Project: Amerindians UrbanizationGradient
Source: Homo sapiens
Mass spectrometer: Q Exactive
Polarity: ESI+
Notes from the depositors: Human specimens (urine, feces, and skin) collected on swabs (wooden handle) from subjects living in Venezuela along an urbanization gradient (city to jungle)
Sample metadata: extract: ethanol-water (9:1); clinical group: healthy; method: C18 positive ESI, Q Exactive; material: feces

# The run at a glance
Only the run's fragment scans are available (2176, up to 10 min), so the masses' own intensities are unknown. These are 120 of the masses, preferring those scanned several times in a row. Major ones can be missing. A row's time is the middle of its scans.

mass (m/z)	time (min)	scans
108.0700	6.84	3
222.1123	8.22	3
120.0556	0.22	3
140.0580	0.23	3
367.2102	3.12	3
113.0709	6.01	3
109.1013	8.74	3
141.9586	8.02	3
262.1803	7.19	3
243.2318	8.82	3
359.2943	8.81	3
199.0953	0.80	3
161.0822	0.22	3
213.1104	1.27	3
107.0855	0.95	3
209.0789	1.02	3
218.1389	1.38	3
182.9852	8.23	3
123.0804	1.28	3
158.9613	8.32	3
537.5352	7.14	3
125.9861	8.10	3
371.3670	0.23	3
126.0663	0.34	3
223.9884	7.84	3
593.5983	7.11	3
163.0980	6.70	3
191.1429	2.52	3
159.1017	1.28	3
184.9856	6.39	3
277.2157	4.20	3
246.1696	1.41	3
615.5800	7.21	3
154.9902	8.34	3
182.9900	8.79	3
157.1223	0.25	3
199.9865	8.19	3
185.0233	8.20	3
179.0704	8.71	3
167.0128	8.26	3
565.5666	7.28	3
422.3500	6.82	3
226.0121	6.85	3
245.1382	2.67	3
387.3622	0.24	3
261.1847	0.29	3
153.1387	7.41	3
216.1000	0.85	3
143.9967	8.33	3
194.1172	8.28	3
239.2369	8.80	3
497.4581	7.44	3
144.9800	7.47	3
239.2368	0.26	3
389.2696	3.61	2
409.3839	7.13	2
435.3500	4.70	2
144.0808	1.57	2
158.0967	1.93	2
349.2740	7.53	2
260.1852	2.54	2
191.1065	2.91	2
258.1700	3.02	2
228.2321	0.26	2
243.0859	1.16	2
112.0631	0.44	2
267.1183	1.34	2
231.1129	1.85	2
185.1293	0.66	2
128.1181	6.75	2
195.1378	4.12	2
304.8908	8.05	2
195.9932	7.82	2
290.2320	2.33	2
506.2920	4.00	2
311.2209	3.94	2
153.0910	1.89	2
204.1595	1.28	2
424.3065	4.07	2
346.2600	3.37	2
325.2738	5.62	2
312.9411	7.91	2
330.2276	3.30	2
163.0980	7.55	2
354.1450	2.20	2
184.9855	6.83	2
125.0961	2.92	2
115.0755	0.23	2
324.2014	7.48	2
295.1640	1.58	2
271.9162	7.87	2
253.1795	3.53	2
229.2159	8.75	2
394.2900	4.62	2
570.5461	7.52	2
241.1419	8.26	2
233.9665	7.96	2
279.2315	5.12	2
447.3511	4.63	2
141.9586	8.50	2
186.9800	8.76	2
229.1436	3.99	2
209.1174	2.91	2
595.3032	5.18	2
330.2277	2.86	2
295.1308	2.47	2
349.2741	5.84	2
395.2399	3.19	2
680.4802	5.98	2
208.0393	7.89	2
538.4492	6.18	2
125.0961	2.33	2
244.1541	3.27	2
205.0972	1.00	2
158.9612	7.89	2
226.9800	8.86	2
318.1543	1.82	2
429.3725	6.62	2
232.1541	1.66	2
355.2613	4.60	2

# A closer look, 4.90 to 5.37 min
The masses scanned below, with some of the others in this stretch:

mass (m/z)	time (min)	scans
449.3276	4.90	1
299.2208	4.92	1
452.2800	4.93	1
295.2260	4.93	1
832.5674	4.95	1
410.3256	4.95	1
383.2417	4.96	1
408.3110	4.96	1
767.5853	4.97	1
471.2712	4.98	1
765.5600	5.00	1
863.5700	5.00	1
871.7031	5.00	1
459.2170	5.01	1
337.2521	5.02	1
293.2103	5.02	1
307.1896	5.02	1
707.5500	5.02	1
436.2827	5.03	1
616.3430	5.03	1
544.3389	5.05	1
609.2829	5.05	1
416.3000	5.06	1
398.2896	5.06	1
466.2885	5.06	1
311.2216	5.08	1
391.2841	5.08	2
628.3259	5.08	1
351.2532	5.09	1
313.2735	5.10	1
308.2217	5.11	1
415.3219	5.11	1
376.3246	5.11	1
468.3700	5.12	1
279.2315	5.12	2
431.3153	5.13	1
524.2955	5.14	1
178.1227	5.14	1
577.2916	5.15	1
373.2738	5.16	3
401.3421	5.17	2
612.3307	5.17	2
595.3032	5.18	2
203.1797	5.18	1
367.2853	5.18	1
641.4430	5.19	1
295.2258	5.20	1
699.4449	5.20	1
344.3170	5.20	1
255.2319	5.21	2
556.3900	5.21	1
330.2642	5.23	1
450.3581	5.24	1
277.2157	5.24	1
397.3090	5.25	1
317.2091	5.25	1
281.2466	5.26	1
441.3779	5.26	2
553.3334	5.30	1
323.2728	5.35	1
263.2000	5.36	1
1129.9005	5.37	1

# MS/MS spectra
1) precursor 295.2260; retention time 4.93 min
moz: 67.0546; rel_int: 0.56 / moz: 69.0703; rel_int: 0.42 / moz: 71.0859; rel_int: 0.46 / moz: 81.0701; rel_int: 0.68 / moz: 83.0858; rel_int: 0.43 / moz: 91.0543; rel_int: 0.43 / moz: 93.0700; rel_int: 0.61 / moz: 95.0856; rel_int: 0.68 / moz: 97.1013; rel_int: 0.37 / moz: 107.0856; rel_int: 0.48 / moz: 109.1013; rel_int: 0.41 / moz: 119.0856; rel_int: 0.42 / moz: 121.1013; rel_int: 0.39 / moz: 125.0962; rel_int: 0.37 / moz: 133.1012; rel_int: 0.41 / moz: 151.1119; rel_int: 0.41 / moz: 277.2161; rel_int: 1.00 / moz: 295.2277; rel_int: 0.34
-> Composition C18H31O3+; not identified further. Confidence 1.00.
Peaks:
67.0546 C5H7+
69.0703 C5H9+
71.0859 C5H11+
81.0701 C6H9+
83.0858 C6H11+
91.0543 C7H7+
93.0700 C7H9+
95.0856 C7H11+
97.1013 C7H13+
107.0856 C8H11+
109.1013 C8H13+
119.0856 C9H11+
151.1119 C10H15O+
277.2161 C18H29O2+ (loss of H2O)
295.2277 C18H31O3+ (precursor)

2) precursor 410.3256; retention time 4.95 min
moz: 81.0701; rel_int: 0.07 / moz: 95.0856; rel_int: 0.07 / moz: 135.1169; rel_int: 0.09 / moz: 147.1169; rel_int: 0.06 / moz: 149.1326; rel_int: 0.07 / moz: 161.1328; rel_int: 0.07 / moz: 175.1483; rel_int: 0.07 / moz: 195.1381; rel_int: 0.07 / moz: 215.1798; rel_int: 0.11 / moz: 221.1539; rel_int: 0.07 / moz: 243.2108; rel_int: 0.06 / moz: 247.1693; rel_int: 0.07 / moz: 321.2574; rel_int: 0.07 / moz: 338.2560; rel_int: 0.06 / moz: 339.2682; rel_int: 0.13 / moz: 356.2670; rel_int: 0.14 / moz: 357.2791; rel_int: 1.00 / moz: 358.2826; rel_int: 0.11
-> [M+NH4]+ of C24H40O4: ChenoDeoxyCholic acid, CC(CCC(=O)O)C1CCC2C3C(O)CC4CC(O)CCC4(C)C3CCC12C, or an isomer much like it. Confidence 0.91. Class: Steroids and steroid derivatives.
Peaks:
81.0701 C6H9+
95.0856 C7H11+
147.1169 C11H15+
149.1326 C11H17+
161.1328 C12H17+
175.1483 C13H19+
195.1381 C12H19O2+
215.1798 C16H23+
221.1539 C14H21O2+
321.2574 C24H33+
339.2682 C24H35O+
357.2791 C24H37O2+ (loss of 2 H2O + NH3)

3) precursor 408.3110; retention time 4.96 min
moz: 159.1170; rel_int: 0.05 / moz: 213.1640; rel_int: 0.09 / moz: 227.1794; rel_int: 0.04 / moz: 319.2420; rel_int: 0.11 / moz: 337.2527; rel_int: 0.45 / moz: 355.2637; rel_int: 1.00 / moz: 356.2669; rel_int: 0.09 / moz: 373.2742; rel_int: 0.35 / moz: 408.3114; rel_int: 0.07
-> [M+NH4]+ of C24H38O4; a weak lead is 7alpha-hydroxy-3-oxo-5beta-cholan-24-oate, CC(CCC(=O)O)C1CCC2C3C(O)CC4CC(=O)CCC4(C)C3CCC12C or something close to it. Confidence 0.68. Class: Steroids and steroid derivatives.
Peaks:
159.1170 C12H15+
213.1640 C16H21+
319.2420 C24H31+
337.2527 C24H33O+
355.2637 C24H35O2+ (loss of 2 H2O + NH3)
373.2742 C24H37O3+ (loss of H2O + NH3)
408.3114 C24H42NO4+ (precursor)

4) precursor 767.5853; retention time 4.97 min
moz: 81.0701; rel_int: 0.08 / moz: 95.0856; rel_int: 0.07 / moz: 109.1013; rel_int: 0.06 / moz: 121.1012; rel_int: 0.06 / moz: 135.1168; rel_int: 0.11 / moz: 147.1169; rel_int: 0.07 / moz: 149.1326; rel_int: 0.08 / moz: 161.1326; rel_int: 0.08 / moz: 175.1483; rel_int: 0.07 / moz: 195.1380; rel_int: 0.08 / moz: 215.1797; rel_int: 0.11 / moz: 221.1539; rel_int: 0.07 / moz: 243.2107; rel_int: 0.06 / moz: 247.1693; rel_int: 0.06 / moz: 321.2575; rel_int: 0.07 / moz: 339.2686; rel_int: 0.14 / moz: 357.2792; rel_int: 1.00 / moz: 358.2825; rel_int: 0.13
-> [M+H]+ of C48H78O7; a weak lead is CC(CCC(=O)OC1CCC2(C)C(CCC3C2CC(O)C2(C)C(C(C)CCC(=O)O)CCC32)C1)C1CCC2C3CCC4CC(O)CCC4(C)C3CC(O)C12C or something close to it. Confidence 0.51. Class: Steroids and steroid derivatives.
Peaks:
81.0701 C6H9+
95.0856 C7H11+
109.1013 C8H13+
147.1169 C11H15+
149.1326 C11H17+
161.1326 C12H17+
175.1483 C13H19+
195.1380 C12H19O2+
215.1797 C16H23+
221.1539 C14H21O2+
243.2107 C18H27+
247.1693 C16H23O2+
321.2575 C24H33+
339.2686 C24H35O+
357.2792 C24H37O2+

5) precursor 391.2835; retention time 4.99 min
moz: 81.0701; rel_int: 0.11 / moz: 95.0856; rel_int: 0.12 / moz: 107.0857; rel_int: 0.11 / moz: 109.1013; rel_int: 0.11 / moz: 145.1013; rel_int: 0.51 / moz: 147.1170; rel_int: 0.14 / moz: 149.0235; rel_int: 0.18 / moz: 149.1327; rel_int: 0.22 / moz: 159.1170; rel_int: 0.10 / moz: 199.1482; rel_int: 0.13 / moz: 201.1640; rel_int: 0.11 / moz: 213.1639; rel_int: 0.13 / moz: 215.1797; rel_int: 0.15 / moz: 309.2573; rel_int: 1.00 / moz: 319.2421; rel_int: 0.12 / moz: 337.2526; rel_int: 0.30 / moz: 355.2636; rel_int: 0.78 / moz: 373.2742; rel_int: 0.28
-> Putatively 12-Ketolithocholic acid (C24H38O4, [M+H]+): CC(CCC(=O)O)C1CCC2C3CCC4CC(O)CCC4(C)C3CC(=O)C12C. Class: Lipids and lipid-like molecules / Steroids and steroid derivatives.
Peaks:
81.0701 C6H9+
95.0856 C7H11+
107.0857 C8H11+
109.1013 C8H13+
145.1013 C11H13+
147.1170 C11H15+
149.1327 C11H17+
159.1170 C12H15+
199.1482 C15H19+
201.1640 C15H21+
213.1639 C16H21+
215.1797 C16H23+
309.2573 C23H33+
319.2421 C24H31+
337.2526 C24H33O+ (loss of 3 H2O)
355.2636 C24H35O2+ (loss of 2 H2O)
373.2742 C24H37O3+ (loss of H2O)

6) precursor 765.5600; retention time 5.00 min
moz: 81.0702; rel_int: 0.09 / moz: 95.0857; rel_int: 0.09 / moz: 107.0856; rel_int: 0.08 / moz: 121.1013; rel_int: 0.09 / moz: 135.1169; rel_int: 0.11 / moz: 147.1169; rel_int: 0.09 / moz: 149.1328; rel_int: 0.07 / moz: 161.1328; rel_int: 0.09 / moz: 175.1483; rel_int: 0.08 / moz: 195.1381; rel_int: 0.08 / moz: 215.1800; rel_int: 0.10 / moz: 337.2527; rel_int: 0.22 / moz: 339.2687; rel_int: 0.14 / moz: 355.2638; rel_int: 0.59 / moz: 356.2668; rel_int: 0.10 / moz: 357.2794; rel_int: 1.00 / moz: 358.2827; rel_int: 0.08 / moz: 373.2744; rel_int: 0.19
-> Ion formula probably C48H77O7+. Confidence 0.76.
Peaks:
81.0702 C6H9+
95.0857 C7H11+
107.0856 C8H11+
147.1169 C11H15+
149.1328 C11H17+
161.1328 C12H17+
175.1483 C13H19+
195.1381 C12H19O2+
215.1800 C16H23+
337.2527 C24H33O+
339.2687 C24H35O+
355.2638 C24H35O2+
357.2794 C24H37O2+
373.2744 C24H37O3+

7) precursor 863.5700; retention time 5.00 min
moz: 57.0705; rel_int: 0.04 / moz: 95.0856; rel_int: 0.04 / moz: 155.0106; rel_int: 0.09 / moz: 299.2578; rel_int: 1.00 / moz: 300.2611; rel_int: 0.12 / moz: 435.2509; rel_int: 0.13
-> Ion formula probably C50H80NaO10+. Another ion of the same compound would help confirm this. Confidence 0.70.
Peaks:
57.0705 C4H9+
95.0856 C7H11+
299.2578 C18H35O3+

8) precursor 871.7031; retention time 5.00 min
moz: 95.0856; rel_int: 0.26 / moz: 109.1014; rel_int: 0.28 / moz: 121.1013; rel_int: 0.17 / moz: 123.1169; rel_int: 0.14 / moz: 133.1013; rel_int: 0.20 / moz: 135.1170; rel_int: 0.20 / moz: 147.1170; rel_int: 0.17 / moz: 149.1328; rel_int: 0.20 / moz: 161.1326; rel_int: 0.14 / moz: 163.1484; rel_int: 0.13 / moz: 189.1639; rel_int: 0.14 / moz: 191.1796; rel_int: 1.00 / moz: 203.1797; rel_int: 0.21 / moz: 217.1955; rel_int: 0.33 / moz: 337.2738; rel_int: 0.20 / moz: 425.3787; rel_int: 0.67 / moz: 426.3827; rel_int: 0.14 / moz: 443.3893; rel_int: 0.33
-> Low-mass fragments fit 163.1484 C12H19+, 161.1326 C12H17+, 149.1328 C11H17+, 147.1170 C11H15+, 123.1169 C9H15+, 109.1014 C8H13+, 95.0856 C7H11+.

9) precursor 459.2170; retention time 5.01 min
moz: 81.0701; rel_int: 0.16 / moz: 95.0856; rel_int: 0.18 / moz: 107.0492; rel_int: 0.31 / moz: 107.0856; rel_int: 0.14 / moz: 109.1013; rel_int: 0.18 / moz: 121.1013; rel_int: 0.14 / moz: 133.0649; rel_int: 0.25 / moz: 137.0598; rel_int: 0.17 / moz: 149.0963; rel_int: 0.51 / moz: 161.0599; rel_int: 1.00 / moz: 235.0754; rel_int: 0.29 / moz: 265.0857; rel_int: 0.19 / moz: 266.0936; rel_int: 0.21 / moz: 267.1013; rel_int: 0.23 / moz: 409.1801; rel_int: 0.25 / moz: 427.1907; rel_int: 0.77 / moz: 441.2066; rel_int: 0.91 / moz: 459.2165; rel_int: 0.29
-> Precursor loses H2O to 441.2066, CH4O to 427.1907. Candidate ion formulas, none certain: C29H31O5+, score 0.86. Under C29H31O5+: fragments: 441.2066 C29H29O4+, 427.1907 C28H27O4+, 409.1801 C28H25O3+, 267.1013 C17H15O3+, 265.0857 C17H13O3+, 235.0754 C16H11O2+, 161.0599 C10H9O2+, 149.0963 C10H13O+, 137.0598 C8H9O2+, 133.0649 C9H9O+, 109.1013 C8H13+, 107.0856 C8H11+, 107.0492 C7H7O+, 95.0856 C7H11+, 81.0701 C6H9+.

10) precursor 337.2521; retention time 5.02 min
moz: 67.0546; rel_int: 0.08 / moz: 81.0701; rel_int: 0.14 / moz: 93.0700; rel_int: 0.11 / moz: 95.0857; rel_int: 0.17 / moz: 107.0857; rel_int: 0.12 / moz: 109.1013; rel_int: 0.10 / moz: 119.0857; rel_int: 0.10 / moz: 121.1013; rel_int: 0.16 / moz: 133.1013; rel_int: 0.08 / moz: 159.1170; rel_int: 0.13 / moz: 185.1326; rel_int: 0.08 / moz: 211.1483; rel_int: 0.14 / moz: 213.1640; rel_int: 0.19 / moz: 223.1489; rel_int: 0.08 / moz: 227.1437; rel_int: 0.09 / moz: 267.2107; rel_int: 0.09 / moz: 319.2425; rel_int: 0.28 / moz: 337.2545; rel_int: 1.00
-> Composition C24H33O+; not identified further. May be an in-source fragment. Confidence 0.99.
Peaks:
67.0546 C5H7+
81.0701 C6H9+
93.0700 C7H9+
95.0857 C7H11+
107.0857 C8H11+
109.1013 C8H13+
119.0857 C9H11+
159.1170 C12H15+
185.1326 C14H17+
211.1483 C16H19+
213.1640 C16H21+
223.1489 C17H19+
227.1437 C16H19O+
267.2107 C20H27+ (loss of C4H6O)
319.2425 C24H31+ (loss of H2O)
337.2545 C24H33O+ (precursor)

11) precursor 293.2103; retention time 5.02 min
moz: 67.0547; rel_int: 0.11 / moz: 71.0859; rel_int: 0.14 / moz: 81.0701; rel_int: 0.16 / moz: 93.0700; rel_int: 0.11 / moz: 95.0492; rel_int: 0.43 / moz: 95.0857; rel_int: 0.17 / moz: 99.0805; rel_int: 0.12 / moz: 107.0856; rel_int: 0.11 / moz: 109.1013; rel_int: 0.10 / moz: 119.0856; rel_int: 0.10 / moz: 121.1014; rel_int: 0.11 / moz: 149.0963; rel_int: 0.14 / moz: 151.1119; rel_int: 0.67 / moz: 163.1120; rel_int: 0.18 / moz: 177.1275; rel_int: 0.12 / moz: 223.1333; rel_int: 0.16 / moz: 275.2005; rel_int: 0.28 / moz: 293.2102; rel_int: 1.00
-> Composition C18H29O3+; not identified further. Confidence 1.00.
Peaks:
67.0547 C5H7+
71.0859 C5H11+
81.0701 C6H9+
93.0700 C7H9+
95.0492 C6H7O+
95.0857 C7H11+
99.0805 C6H11O+
107.0856 C8H11+
109.1013 C8H13+
119.0856 C9H11+
149.0963 C10H13O+
151.1119 C10H15O+
163.1120 C11H15O+
177.1275 C12H17O+
223.1333 C13H19O3+ (loss of C5H10)
275.2005 C18H27O2+ (loss of H2O)
293.2102 C18H29O3+ (precursor)

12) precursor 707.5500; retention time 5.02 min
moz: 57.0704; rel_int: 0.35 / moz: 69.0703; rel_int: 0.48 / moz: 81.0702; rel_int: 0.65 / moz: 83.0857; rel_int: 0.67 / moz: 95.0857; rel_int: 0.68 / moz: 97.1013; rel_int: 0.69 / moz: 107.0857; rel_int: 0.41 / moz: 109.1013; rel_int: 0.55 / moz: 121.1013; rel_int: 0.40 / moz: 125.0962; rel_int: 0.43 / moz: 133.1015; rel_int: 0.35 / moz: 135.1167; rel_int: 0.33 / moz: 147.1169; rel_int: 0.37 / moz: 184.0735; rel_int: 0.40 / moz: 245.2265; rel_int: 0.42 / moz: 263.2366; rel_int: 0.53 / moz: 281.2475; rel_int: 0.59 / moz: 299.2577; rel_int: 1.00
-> Low-mass fragments fit 147.1169 C11H15+, 109.1013 C8H13+, 107.0857 C8H11+, 97.1013 C7H13+, 95.0857 C7H11+, 83.0857 C6H11+, 81.0702 C6H9+, 69.0703 C5H9+, 57.0704 C4H9+. Candidate ion formulas, none certain: C42H75O8+, score 0.17.

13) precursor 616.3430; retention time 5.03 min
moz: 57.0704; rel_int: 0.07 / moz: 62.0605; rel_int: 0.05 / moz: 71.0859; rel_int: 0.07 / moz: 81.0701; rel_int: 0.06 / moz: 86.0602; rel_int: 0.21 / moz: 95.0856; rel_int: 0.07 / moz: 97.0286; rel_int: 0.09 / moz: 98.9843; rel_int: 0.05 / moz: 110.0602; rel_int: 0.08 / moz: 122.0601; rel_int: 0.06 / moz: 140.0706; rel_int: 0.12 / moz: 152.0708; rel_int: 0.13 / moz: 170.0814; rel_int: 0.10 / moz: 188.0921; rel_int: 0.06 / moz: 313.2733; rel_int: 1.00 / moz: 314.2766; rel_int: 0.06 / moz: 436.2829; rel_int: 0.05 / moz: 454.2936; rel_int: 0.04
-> Ion C27H55NO12P+, likely [M+H]+ of C27H54NO12P; structure open. Confidence 0.96. Class: Glycerophospholipids.
Peaks:
57.0704 C4H9+
62.0605 C2H8NO+
71.0859 C5H11+
81.0701 C6H9+
86.0602 C4H8NO+
95.0856 C7H11+
97.0286 C5H5O2+
98.9843 H4O4P+
110.0602 C6H8NO+
122.0601 C7H8NO+
140.0706 C7H10NO2+
152.0708 C8H10NO2+
170.0814 C8H12NO3+
188.0921 C8H14NO4+
313.2733 C19H37O3+
436.2829 C21H43NO6P+
454.2936 C21H45NO7P+

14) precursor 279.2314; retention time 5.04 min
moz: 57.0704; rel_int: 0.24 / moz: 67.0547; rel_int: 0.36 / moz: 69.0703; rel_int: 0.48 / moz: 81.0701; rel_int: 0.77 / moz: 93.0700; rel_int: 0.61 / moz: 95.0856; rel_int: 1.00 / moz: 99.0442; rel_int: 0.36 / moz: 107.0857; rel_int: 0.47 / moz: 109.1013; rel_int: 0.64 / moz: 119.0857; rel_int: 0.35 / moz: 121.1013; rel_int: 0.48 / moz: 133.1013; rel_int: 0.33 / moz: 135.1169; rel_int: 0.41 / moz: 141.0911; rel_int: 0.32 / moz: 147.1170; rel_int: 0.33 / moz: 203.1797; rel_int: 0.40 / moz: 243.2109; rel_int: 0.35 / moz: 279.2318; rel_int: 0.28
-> Composition C18H31O2+; not identified further. Confidence 1.00. Class: Fatty Acyls.
Peaks:
57.0704 C4H9+
67.0547 C5H7+
69.0703 C5H9+
81.0701 C6H9+
93.0700 C7H9+
95.0856 C7H11+
99.0442 C5H7O2+
107.0857 C8H11+
109.1013 C8H13+
119.0857 C9H11+
141.0911 C8H13O2+
147.1170 C11H15+
203.1797 C15H23+ (loss of C3H8O2)
243.2109 C18H27+ (loss of 2 H2O)
279.2318 C18H31O2+ (precursor)

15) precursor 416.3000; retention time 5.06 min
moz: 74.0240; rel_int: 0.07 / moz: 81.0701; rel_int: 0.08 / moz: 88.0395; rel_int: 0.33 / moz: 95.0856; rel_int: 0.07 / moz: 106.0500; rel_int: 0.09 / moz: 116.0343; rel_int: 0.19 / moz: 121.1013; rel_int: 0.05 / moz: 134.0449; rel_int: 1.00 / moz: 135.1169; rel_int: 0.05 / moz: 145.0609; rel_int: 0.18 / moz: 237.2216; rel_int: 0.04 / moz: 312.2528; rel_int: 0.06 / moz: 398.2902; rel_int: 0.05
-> Ion C22H42NO6+, likely [M+H]+ of C22H41NO6; structure open. Confidence 0.98. Class: Carboxylic acids and derivatives.
Chance of each structure for C22H41NO6 [M+H]+:
2-(12-hydroxyoctadecanoylamino)butanedioic acid, CCCCCCC(O)CCCCCCCCCCC(=O)NC(CC(=O)O)C(=O)O, p=46%
3-hydroxyoctadecanoyl aspartic acid, CCCCCCCCCCCCCCCC(O)CC(=O)NC(CC(=O)O)C(=O)O (in silico), p=3%
other, p=51%
Peaks:
74.0240 C2H4NO2+
81.0701 C6H9+
88.0395 C3H6NO2+
95.0856 C7H11+
106.0500 C3H8NO3+
116.0343 C4H6NO3+
134.0449 C4H8NO4+
237.2216 C16H29O+
312.2528 C18H34NO3+
398.2902 C22H40NO5+ (loss of H2O)

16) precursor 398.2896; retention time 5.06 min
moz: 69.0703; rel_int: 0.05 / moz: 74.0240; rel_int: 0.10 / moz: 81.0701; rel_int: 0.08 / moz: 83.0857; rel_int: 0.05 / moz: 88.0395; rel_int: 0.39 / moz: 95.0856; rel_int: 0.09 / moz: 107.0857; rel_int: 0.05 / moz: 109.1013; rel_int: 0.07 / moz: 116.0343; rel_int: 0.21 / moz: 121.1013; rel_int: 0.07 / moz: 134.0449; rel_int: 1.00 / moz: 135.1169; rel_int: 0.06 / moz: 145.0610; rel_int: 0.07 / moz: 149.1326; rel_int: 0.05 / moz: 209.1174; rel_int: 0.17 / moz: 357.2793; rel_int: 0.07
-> Comes out with scan 15, and the two masses fit one molecule, C22H41NO6, as [M+H]+ there and [M+H-H2O]+ here. Without that clue: Tentatively the lipid FA 18:1 amide of aspartic acid (C22H39NO5, [M+H]+). Confidence 0.54.
Peaks:
69.0703 C5H9+
74.0240 C2H4NO2+
81.0701 C6H9+
83.0857 C6H11+
88.0395 C3H6NO2+
95.0856 C7H11+
107.0857 C8H11+
109.1013 C8H13+
116.0343 C4H6NO3+
134.0449 C4H8NO4+
149.1326 C11H17+
209.1174 C12H17O3+

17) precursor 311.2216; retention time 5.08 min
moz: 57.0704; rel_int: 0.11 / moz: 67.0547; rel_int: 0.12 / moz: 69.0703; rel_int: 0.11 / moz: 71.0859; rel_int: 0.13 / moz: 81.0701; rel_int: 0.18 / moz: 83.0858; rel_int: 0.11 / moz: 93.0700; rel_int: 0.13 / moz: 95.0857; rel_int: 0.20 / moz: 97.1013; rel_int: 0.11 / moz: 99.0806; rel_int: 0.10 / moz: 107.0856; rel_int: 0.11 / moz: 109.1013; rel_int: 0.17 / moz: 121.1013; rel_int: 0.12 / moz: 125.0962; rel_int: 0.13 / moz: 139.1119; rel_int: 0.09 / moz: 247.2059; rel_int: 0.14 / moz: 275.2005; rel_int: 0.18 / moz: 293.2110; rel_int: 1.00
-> Composition C18H31O4+; not identified further. Confidence 1.00.
Peaks:
57.0704 C4H9+
67.0547 C5H7+
69.0703 C5H9+
71.0859 C5H11+
81.0701 C6H9+
83.0858 C6H11+
93.0700 C7H9+
95.0857 C7H11+
97.1013 C7H13+
99.0806 C6H11O+
107.0856 C8H11+
109.1013 C8H13+
139.1119 C9H15O+
247.2059 C17H27O+ (loss of CH2O2 + H2O)
275.2005 C18H27O2+ (loss of 2 H2O)
293.2110 C18H29O3+ (loss of H2O)

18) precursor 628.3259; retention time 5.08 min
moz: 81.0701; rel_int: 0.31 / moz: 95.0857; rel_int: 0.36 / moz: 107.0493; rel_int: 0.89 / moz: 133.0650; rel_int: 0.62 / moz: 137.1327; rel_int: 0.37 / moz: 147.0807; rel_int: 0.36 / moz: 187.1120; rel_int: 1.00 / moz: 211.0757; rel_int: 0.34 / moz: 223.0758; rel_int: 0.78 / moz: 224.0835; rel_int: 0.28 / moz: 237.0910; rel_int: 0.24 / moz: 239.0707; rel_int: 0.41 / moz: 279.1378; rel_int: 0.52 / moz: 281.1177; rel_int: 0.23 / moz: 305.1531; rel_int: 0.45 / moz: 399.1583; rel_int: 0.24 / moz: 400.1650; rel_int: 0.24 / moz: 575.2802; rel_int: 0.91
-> Ion C38H46NO7+, likely [M+NH4]+ of C38H42O7; structure open. Confidence 0.94.
Chance of each structure for C38H42O7 [M+NH4]+:
Oc1ccc(C=CC(C(O)CCCc2ccc(O)cc2)C2C(O)CC(CCc3ccc(O)cc3)OC2c2ccc(O)cc2)cc1, p=11%
other, p=89%
Peaks:
81.0701 C6H9+
95.0857 C7H11+
107.0493 C7H7O+
133.0650 C9H9O+
137.1327 C10H17+
147.0807 C10H11O+
187.1120 C13H15O+
211.0757 C14H11O2+
223.0758 C15H11O2+
224.0835 C15H12O2+•
237.0910 C16H13O2+
239.0707 C15H11O3+
279.1378 C19H19O2+
281.1177 C18H17O3+
305.1531 C21H21O2+
399.1583 C26H23O4+
400.1650 C26H24O4+•
575.2802 C38H39O5+ (loss of 2 H2O + NH3)

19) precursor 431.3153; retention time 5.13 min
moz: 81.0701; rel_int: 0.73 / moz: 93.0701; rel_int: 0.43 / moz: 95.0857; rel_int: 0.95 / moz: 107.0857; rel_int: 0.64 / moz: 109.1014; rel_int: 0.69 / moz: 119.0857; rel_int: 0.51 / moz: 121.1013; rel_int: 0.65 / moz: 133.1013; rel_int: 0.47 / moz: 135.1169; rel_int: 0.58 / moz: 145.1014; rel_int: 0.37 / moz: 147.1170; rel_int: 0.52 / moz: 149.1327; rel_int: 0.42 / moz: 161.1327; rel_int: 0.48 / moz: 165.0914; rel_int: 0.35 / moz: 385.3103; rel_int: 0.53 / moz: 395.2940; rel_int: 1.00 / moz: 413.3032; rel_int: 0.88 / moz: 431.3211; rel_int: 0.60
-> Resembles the [M+H-H2O]+ spectrum of Deoxycholic acid (CC(CCC(=O)O)C1CCC2C3CCC4CC(O)CCC4(C)C3CC(O)C12C, m/z 375.2894); the precursor differs by +C3H4O. (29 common, 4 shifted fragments) Ion formula C27H43O4+. The link is tentative.
Peaks:
81.0701 C6H9+
93.0701 C7H9+
95.0857 C7H11+
107.0857 C8H11+
109.1014 C8H13+
119.0857 C9H11+
145.1014 C11H13+
147.1170 C11H15+
149.1327 C11H17+
161.1327 C12H17+
395.2940 C27H39O2+ (loss of 2 H2O)
413.3032 C27H41O3+ (loss of H2O)
431.3211 C27H43O4+ (precursor)

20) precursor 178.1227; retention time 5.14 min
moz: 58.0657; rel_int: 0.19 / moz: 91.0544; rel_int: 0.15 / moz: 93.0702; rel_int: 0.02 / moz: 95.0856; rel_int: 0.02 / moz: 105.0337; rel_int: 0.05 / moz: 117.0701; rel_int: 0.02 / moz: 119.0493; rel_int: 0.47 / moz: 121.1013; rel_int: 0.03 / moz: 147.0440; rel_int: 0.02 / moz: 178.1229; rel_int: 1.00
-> Composition C11H16NO+; not identified further. Confidence 1.00.
Chance of each structure for C11H16NO [M]+:
(2-formylphenyl)methyl-trimethylazanium, C[N+](C)(C)Cc1ccccc1C=O, p=16%
trimethyl(phenacyl)azanium, C[N+](C)(C)CC(=O)c1ccccc1, p=9%
(3-formylphenyl)methyl-trimethylazanium, C[N+](C)(C)Cc1cccc(C=O)c1, p=6%
other, p=69%
Peaks:
58.0657 C3H8N+
91.0544 C7H7+ (loss of C4H9NO)
93.0702 C7H9+ (loss of C4H7NO)
95.0856 C7H11+ (loss of C4H5NO)
105.0337 C7H5O+ (loss of C4H11N)
117.0701 C9H9+ (loss of C2H7NO)
119.0493 C8H7O+ (loss of C3H9N)
178.1229 C11H16NO+ (precursor)

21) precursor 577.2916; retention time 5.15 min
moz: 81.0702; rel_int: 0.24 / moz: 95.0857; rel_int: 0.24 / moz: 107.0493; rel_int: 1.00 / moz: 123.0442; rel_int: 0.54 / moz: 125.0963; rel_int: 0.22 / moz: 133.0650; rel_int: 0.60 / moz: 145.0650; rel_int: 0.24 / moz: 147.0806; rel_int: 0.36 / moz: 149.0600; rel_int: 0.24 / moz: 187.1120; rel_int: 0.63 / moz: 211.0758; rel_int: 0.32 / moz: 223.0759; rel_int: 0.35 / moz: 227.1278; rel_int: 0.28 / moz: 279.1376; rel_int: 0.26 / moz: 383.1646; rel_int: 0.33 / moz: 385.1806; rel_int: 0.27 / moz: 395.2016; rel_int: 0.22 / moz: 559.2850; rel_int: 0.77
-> Low-mass fragments fit 95.0857 C7H11+, 81.0702 C6H9+.

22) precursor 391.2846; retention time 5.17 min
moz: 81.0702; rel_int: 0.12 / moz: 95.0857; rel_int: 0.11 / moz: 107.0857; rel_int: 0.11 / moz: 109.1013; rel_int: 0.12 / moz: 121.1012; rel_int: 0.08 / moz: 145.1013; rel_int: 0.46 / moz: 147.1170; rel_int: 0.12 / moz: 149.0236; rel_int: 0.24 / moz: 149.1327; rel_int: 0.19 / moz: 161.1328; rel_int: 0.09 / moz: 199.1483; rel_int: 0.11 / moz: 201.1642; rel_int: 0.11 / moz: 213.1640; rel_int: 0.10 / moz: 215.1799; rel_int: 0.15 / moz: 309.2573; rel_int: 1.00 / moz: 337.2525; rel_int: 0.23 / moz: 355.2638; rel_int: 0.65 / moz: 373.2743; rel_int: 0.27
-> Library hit: 12-Ketolithocholic acid; C24H38O4; [M+H]+; CC(CCC(=O)O)C1CCC2C3CCC4CC(O)CCC4(C)C3CC(=O)C12C. Regioisomers cannot be ruled out by MS2. Compound class: Lipids and lipid-like molecules > Steroids and steroid derivatives.
Peaks:
81.0702 C6H9+
95.0857 C7H11+
107.0857 C8H11+
109.1013 C8H13+
145.1013 C11H13+
147.1170 C11H15+
149.1327 C11H17+
161.1328 C12H17+
199.1483 C15H19+
201.1642 C15H21+
213.1640 C16H21+
215.1799 C16H23+
309.2573 C23H33+
337.2525 C24H33O+ (loss of 3 H2O)
355.2638 C24H35O2+ (loss of 2 H2O)
373.2743 C24H37O3+ (loss of H2O)

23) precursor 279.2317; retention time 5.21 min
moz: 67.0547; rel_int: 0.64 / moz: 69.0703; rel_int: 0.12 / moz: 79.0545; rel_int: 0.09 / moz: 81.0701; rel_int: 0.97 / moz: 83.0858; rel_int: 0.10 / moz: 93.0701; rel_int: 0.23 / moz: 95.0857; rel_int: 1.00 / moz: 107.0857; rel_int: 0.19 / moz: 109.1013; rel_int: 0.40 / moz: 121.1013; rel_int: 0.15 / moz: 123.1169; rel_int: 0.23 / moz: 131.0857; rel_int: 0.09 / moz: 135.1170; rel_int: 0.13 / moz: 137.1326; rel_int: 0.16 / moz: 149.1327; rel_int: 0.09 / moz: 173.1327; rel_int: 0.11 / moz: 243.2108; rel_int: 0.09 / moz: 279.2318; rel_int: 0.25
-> Composition C18H31O2+; not identified further. Confidence 1.00. Class: Fatty Acyls.
Peaks:
67.0547 C5H7+
69.0703 C5H9+
79.0545 C6H7+
81.0701 C6H9+
83.0858 C6H11+
93.0701 C7H9+
95.0857 C7H11+
107.0857 C8H11+
109.1013 C8H13+
123.1169 C9H15+
131.0857 C10H11+
137.1326 C10H17+
149.1327 C11H17+
243.2108 C18H27+ (loss of 2 H2O)
279.2318 C18H31O2+ (precursor)

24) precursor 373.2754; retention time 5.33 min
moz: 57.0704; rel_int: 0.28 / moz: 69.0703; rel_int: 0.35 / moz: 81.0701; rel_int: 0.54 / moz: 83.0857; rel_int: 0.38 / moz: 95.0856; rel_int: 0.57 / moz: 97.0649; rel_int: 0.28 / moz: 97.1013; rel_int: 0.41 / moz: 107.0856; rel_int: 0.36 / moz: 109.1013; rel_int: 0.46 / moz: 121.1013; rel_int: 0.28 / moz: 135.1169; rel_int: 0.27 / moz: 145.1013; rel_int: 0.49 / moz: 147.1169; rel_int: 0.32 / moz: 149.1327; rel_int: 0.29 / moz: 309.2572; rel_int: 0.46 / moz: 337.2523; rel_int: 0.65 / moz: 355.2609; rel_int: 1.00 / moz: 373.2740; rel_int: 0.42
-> Composition C24H37O3+; not identified further. Confidence 0.93. Class: Steroids and steroid derivatives.
Peaks:
57.0704 C4H9+
69.0703 C5H9+
81.0701 C6H9+
83.0857 C6H11+
95.0856 C7H11+
97.0649 C6H9O+
97.1013 C7H13+
107.0856 C8H11+
109.1013 C8H13+
145.1013 C11H13+
147.1169 C11H15+
149.1327 C11H17+
309.2572 C23H33+ (loss of CH2O2 + H2O)
337.2523 C24H33O+ (loss of 2 H2O)
373.2740 C24H37O3+ (precursor)

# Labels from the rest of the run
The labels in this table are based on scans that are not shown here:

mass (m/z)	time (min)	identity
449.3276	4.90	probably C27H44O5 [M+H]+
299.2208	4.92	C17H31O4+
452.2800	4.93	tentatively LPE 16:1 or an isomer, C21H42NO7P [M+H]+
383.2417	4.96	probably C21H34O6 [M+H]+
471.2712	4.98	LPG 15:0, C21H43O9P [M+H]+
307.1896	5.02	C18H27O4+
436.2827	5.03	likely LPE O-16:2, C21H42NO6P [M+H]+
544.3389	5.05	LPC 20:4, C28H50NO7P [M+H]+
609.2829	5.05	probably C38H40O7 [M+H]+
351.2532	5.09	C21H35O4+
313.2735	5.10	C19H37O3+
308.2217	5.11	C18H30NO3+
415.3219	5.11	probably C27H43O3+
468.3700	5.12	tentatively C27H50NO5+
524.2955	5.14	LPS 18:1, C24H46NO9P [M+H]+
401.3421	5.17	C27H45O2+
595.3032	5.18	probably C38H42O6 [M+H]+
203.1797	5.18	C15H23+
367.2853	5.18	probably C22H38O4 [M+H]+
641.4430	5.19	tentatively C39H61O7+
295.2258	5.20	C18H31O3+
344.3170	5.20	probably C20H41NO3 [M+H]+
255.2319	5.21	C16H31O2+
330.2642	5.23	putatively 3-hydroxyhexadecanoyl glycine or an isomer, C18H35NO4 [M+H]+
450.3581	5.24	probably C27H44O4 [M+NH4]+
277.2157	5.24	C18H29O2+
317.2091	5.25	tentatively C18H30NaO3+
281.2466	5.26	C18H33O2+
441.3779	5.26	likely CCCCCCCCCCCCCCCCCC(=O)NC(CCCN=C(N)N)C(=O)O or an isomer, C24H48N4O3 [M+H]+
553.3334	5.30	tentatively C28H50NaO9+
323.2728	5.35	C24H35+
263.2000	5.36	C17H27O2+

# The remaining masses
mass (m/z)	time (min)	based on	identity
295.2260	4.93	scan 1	C18H31O3+
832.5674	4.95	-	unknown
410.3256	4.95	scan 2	ChenoDeoxyCholic acid or an isomer, C24H40O4 [M+NH4]+
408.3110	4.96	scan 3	tentatively 7alpha-hydroxy-3-oxo-5beta-cholan-24-oate or an isomer, C24H38O4 [M+NH4]+
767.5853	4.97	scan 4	tentatively CC(CCC(=O)OC1CCC2(C)C(CCC3C2CC(O)C2(C)C(C(C)CCC(=O)O)CCC32)C1)C1CCC2C3CCC4CC(O)CCC4(C)C3CC(O)C12C or an isomer, C48H78O7 [M+H]+
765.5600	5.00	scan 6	tentatively C48H77O7+
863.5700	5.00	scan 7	tentatively C50H80NaO10+
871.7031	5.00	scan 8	unknown
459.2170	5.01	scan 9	unknown
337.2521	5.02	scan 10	C24H33O+
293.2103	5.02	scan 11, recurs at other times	C18H29O3+ (perhaps background, or a peak's tail)
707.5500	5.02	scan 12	unknown
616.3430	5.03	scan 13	probably C27H54NO12P [M+H]+
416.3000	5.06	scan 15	probably C22H41NO6 [M+H]+
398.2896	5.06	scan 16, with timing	tentatively FA 18:1 amide of aspartic acid, C22H39NO5 [M+H]+, though it may just be [M+H-H2O]+ of the molecule that gives 416.3000 (C22H41NO6)
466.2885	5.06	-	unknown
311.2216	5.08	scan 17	C18H31O4+
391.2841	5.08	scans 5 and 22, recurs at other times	putatively 12-Ketolithocholic acid, C24H38O4 [M+H]+ (perhaps background, or a peak's tail)
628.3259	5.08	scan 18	probably C38H42O7 [M+NH4]+
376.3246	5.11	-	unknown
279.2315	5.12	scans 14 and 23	C18H31O2+
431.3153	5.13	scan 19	C27H43O4+
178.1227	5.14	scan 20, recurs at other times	C11H16NO+ (perhaps background, or a peak's tail)
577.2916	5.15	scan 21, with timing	probably [M+H-H2O]+ of the molecule that gives 595.3032 (C38H42O6)
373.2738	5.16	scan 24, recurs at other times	C24H37O3+ (perhaps background, or a peak's tail)
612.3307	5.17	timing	probably [M+NH4]+ of the molecule that gives 595.3032 (C38H42O6)
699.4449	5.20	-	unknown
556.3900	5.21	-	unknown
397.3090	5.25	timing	probably [M+H-2H2O]+ of the molecule that gives 450.3581 (C27H44O4)
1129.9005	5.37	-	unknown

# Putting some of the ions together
- At 5.18 min, 3 masses probably come from one molecule, C38H42O6: 595.3032 [M+H]+, 612.3307 [M+NH4]+ and 577.2916 [M+H-H2O]+.
- At 5.24 min, 2 masses probably come from one molecule, C27H44O4: 450.3581 [M+NH4]+ and 397.3090 [M+H-2H2O]+.